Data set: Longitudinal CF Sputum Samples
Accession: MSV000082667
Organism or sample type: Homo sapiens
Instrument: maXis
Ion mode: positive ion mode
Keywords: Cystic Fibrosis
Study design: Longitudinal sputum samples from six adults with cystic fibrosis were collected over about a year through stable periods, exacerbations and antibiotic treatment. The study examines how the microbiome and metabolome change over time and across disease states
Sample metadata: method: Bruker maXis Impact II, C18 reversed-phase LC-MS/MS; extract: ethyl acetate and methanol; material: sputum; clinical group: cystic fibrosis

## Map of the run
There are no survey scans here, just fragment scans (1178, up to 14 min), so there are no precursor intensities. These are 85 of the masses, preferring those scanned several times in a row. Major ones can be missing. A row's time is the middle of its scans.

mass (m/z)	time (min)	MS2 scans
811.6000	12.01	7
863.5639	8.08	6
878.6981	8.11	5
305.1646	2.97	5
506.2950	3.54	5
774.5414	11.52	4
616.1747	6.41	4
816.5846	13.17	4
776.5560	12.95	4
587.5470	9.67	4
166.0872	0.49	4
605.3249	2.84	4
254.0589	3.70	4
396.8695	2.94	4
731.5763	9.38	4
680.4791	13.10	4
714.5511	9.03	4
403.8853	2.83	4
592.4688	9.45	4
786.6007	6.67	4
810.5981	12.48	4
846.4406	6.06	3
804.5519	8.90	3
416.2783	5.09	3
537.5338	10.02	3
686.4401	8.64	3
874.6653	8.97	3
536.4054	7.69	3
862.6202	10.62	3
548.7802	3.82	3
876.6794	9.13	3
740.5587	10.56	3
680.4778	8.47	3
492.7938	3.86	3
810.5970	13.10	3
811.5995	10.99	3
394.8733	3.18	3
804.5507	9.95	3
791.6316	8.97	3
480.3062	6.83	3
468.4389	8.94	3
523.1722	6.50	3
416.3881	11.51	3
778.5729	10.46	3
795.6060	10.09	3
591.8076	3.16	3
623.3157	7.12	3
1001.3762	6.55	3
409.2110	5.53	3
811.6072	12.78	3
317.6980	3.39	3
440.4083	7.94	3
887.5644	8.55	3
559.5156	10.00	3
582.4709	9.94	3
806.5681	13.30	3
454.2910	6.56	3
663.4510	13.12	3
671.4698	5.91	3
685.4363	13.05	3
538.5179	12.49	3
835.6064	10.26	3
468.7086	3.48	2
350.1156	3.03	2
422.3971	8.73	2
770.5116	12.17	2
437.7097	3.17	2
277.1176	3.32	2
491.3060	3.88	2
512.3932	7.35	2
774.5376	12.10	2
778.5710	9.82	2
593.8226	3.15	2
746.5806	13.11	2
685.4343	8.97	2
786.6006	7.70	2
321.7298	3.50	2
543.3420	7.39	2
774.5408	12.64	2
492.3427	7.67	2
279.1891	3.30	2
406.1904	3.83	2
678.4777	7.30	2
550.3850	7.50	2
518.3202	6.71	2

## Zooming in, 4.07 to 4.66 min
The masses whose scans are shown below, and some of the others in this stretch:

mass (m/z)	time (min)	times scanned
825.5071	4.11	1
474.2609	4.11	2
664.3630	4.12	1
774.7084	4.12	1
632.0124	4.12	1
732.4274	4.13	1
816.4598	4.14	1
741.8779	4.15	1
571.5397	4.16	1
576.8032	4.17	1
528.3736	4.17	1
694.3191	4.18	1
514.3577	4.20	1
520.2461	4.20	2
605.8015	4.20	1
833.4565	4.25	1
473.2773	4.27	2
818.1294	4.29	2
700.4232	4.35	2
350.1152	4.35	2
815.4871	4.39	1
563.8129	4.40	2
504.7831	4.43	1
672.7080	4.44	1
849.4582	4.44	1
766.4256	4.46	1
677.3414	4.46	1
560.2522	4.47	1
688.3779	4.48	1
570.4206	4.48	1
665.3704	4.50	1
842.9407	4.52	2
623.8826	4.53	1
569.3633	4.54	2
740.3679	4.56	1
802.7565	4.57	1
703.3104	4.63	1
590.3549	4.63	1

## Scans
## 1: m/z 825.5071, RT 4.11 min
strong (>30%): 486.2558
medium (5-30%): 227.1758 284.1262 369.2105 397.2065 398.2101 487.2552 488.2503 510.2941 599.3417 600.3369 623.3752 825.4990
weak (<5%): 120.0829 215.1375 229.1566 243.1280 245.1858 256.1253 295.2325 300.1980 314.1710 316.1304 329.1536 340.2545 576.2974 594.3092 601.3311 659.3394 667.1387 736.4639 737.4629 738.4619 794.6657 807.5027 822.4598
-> Ion formula probably C39H69N8O11+. (p = 0.76).
Assigned peaks:
227.1758 C12H23N2O2+
284.1262 C13H14N7O+
486.2558 C21H36N5O8+
510.2941 C24H40N5O7+
825.4990 C39H69N8O11+ (precursor)

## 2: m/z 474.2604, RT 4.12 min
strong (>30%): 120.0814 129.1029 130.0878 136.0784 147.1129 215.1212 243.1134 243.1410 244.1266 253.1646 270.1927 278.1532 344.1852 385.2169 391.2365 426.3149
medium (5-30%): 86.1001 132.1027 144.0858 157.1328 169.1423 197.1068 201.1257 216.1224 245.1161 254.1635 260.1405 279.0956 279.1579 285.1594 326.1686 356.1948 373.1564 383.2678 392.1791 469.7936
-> Fragments with one fitting formula: 147.1129 C6H15N2O2+, 132.1027 C6H14NO2+, 129.1029 C6H13N2O+, 120.0814 C8H10N+. Commonly read as 120.0814 (phenylalanine immonium), though other structures fit. Formula: undetermined. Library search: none.

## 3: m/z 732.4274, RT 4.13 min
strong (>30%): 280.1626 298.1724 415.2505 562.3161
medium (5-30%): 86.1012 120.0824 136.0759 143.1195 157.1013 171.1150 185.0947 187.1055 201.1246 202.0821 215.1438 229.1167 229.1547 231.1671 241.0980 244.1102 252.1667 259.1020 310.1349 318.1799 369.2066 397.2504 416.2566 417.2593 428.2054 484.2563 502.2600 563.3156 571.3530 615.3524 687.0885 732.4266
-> C36H58N7O9+; most likely C36H57N7O9 as [M+H]+. No structure assigned. A better scan would help confirm this. (p = 0.84).
Assigned peaks:
136.0759 C8H10NO+
157.1013 C12H13+
185.0947 C11H11N3+•
201.1246 C9H17N2O3+
202.0821 C7H12N3O4+
215.1438 C15H19O+
229.1167 C8H15N5O3+•
229.1547 C11H21N2O3+
241.0980 C14H13N2O2+
244.1102 C15H16O3+•
252.1667 C8H22N5O4+
259.1020 C8H19O9+
280.1626 C9H22N5O5+
298.1724 C9H24N5O6+
397.2504 C24H33N2O3+
415.2505 C14H35N6O8+
502.2600 C20H36N7O8+
732.4266 C36H58N7O9+ (precursor)

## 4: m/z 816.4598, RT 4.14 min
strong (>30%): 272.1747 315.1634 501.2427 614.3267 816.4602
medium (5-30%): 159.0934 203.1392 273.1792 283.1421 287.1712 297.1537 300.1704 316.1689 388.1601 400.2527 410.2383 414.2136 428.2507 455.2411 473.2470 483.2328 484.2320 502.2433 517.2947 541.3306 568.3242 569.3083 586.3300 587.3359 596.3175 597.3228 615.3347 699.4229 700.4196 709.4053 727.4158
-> Ion formula probably C39H62N9O10+. (p = 0.52).
Assigned peaks:
203.1392 C9H19N2O3+
283.1421 C13H15N8+
297.1537 C12H25O8+
300.1704 C17H22N3O2+
586.3300 C24H44N9O8+
709.4053 C36H53N8O7+
727.4158 C36H55N8O8+
816.4602 C39H62N9O10+ (precursor)

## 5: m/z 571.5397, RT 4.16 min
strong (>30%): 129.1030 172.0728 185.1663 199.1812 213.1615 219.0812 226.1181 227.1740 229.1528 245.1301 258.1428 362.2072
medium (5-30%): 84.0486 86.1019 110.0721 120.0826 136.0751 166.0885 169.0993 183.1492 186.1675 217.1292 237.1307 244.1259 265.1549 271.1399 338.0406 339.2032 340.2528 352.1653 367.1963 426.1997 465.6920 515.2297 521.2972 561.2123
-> Fragments with one fitting formula: 129.1030 C6H13N2O+. Formula: undetermined. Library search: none.

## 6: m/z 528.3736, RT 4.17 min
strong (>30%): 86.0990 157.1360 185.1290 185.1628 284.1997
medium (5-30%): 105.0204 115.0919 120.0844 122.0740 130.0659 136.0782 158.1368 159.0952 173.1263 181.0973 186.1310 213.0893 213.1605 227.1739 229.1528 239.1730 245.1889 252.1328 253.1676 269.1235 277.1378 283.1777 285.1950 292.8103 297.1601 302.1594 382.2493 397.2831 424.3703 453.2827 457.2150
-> Ion formula probably C26H50N5O6+. (p = 0.55).
Structure candidates for C26H49N5O6 [M+H]+, most likely first:
CC(C)CC(N)C(=O)NC(C(=O)NC(C)C(=O)NC(CC(C)C)C(=O)NC(CC(C)C)C(=O)O)C(C)C 0.10
CCC(C)C(N)C(=O)NC(C(=O)NC(C)C(=O)NC(CC(C)C)C(=O)NC(C(=O)O)C(C)CC)C(C)C (in silico) 0.04
other 0.86
Assigned peaks:
105.0204 C4HN4+
130.0659 C9H8N+
181.0973 C9H13N2O2+
185.1290 C9H17N2O2+
213.1605 C11H21N2O2+
253.1676 C14H23NO3+•
269.1235 C11H17N4O4+
302.1594 C14H24NO6+
382.2493 C23H32N3O2+
453.2827 C23H39N3O6+•

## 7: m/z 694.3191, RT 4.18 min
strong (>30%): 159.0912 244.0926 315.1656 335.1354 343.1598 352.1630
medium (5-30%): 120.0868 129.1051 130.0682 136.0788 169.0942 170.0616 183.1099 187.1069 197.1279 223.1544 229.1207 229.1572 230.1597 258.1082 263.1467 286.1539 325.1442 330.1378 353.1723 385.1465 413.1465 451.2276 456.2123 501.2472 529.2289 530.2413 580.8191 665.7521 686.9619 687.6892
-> C34H44N7O9+; most likely C34H43N7O9 as [M+H]+. No structure assigned. A better scan would help confirm this. (p = 0.78).
Assigned peaks:
159.0912 C10H11N2+
183.1099 C4H15N4O4+
187.1069 C8H15N2O3+
197.1279 C10H17N2O2+
229.1207 C11H13N6+
229.1572 C14H19N3+•
244.0926 C9H14N3O5+
258.1082 C10H16N3O5+
263.1467 C8H19N6O4+
330.1378 C7H20N7O8+
385.1465 C14H21N6O7+
413.1465 C20H21N4O6+
529.2289 C26H33N4O8+

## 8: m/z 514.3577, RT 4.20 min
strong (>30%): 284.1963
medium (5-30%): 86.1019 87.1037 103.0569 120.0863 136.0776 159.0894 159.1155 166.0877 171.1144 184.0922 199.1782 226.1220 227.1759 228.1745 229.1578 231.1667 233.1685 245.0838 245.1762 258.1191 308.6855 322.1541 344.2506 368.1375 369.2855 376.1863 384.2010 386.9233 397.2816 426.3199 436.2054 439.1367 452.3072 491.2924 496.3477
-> Ion formula probably C25H48N5O6+. (p = 0.80).
Structure candidates for C25H47N5O6 [M+H]+, most likely first:
CCC(NC(=O)C(NC(=O)C(N)C(C)C)C(C)C)C(=O)NC(CC(C)C)C(=O)NC(C(=O)O)C(C)C 0.14
CCC(C)C(NC(=O)CNC(=O)C(N)CC(C)C)C(=O)NC(C(=O)NC(C(=O)O)C(C)C)C(C)CC (in silico) 0.04
other 0.82
Assigned peaks:
184.0922 C4H14N3O5+
226.1220 C15H16NO+
227.1759 C12H23N2O2+
228.1745 C16H22N+
258.1191 C9H16N5O4+
284.1963 C14H26N3O3+
369.2855 C19H37N4O3+
397.2816 C20H37N4O4+
496.3477 C25H46N5O5+

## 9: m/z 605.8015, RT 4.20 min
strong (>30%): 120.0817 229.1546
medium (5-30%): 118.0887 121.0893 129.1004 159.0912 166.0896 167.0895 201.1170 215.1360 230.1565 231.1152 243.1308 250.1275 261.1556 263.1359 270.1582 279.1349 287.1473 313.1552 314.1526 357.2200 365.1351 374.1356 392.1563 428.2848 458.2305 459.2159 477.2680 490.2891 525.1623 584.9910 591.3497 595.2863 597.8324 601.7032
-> Fragments with one fitting formula: 159.0912 C10H11N2+, 120.0817 C8H10N+. Commonly read as 120.0817 (phenylalanine immonium), though other structures fit. Formula: undetermined. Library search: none.

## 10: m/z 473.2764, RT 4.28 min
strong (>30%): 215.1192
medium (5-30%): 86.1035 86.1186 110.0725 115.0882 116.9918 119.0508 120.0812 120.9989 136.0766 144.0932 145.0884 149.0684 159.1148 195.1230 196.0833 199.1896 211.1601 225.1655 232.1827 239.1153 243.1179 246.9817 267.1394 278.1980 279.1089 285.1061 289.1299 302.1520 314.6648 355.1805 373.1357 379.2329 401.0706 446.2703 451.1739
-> Fragments with one fitting formula: 136.0766 C8H10NO+, 120.0812 C8H10N+. Commonly read as 120.0812 (phenylalanine immonium), though other structures fit. Formula: undetermined. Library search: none.

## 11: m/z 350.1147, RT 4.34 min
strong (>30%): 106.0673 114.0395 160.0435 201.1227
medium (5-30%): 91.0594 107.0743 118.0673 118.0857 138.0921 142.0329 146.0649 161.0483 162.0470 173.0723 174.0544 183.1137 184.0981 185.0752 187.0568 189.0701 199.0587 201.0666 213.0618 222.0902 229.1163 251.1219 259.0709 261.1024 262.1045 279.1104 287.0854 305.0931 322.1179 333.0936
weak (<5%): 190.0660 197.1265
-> Ion formula probably C16H20N3O4S+. A better scan would help confirm this.

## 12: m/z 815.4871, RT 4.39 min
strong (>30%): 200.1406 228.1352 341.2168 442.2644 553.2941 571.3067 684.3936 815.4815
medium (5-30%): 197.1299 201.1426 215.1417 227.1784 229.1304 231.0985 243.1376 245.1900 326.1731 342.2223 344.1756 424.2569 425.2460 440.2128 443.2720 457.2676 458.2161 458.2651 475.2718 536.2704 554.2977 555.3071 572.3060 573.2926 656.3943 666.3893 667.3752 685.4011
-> Ion formula probably C37H67N8O12+. (p = 0.56).
Assigned peaks:
227.1784 C17H23+
228.1352 C10H18N3O3+
229.1304 C9H17N4O3+
243.1376 C16H19O2+
245.1900 C17H25O+
326.1731 C16H20N7O+
344.1756 C22H22N3O+
458.2161 C22H34O10+•
458.2651 C25H36N3O5+
555.3071 C20H43N8O10+
573.2926 C28H45O12+
815.4815 C37H67N8O12+ (precursor)

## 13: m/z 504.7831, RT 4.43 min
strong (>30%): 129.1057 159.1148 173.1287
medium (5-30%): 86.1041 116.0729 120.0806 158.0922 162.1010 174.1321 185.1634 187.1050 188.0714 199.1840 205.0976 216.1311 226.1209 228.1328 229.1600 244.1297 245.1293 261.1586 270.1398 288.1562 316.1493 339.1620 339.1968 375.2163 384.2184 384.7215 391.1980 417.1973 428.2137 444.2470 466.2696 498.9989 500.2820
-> Fragments with one fitting formula: 158.0922 C6H12N3O2+, 120.0806 C8H10N+. Commonly read as 120.0806 (phenylalanine immonium), though other structures fit. Formula: undetermined. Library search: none.

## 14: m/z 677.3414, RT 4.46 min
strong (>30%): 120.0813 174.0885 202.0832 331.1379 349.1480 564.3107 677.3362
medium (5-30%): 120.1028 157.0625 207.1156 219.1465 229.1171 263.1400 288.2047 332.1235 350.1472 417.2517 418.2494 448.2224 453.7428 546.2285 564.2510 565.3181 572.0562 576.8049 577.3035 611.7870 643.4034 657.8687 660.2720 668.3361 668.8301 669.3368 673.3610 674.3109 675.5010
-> Fragments with one fitting formula: 120.1028 C5H14NO2+, 120.0813 C8H10N+. Commonly read as 120.0813 (phenylalanine immonium), though other structures fit. Formula: undetermined. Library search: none.

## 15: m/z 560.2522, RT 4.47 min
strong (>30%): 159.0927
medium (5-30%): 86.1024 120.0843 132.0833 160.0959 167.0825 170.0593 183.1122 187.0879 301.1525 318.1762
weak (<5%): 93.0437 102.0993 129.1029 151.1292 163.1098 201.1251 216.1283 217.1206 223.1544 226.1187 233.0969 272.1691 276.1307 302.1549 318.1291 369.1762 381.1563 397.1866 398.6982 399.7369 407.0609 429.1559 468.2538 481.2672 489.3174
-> Ion formula probably C27H38N5O6S+. (p = 0.53).
Assigned peaks:
120.0843 C5H14NS+
129.1029 C6H13N2O+
132.0833 C6H14NS+
159.0927 C10H11N2+
167.0825 C8H11N2O2+
183.1122 C9H15N2O2+
272.1691 C14H26NO2S+
276.1307 C9H18N5O5+

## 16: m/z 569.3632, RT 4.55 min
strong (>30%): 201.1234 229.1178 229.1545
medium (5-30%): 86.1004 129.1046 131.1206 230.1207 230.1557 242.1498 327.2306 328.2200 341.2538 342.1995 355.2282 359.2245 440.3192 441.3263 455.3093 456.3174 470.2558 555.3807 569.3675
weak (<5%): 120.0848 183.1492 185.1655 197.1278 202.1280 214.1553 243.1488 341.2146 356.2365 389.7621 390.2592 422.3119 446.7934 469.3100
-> Ion formula probably C27H49N6O7+. A better scan would help confirm this. (p = 0.80).
Assigned peaks:
183.1492 C10H19N2O+
185.1655 C10H21N2O+
197.1278 C10H17N2O2+
201.1234 C9H17N2O3+
214.1553 C10H20N3O2+
229.1178 C10H17N2O4+
229.1545 C11H21N2O3+
242.1498 C11H20N3O3+
328.2200 C11H30N5O6+
341.2146 C11H29N6O6+
341.2538 C17H33N4O3+
342.1995 C11H28N5O7+
355.2282 C12H31N6O6+
359.2245 C11H31N6O7+
390.2592 C18H36N3O6+
441.3263 C19H45N4O7+
456.3174 C22H42N5O5+
569.3675 C27H49N6O7+ (precursor)

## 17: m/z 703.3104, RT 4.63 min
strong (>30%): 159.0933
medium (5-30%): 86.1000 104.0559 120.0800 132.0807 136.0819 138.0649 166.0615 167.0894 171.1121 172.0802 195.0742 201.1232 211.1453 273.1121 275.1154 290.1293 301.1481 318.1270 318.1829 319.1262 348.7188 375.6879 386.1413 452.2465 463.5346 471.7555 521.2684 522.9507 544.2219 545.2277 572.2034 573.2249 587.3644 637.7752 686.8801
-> Fragments with one fitting formula: 132.0807 C9H10N+, 120.0800 C8H10N+. Formula: undetermined. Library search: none.

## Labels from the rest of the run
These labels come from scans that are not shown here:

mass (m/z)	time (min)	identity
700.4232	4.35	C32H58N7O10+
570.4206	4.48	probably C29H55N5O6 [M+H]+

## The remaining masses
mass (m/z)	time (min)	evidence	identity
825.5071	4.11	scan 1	tentatively C39H69N8O11+
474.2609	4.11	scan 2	unknown
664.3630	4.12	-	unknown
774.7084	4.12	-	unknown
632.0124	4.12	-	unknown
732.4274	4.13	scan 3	probably C36H57N7O9 [M+H]+
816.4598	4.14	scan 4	tentatively C39H62N9O10+
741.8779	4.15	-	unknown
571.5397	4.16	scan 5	unknown
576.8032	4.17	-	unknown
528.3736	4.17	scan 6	tentatively C26H50N5O6+
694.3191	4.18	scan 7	probably C34H43N7O9 [M+H]+
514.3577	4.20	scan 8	tentatively C25H48N5O6+
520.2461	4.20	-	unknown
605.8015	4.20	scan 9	unknown
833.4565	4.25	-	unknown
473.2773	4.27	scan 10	unknown
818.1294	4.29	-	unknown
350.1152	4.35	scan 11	tentatively C16H20N3O4S+
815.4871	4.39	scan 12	tentatively C37H67N8O12+
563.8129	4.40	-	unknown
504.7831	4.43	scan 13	unknown
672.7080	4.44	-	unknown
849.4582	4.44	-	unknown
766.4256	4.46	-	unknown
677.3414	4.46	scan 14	unknown
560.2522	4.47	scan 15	tentatively C27H38N5O6S+
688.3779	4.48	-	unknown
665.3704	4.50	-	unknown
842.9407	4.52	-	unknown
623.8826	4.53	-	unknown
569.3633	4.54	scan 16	tentatively C27H49N6O7+
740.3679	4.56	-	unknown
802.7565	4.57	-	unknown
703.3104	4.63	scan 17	unknown
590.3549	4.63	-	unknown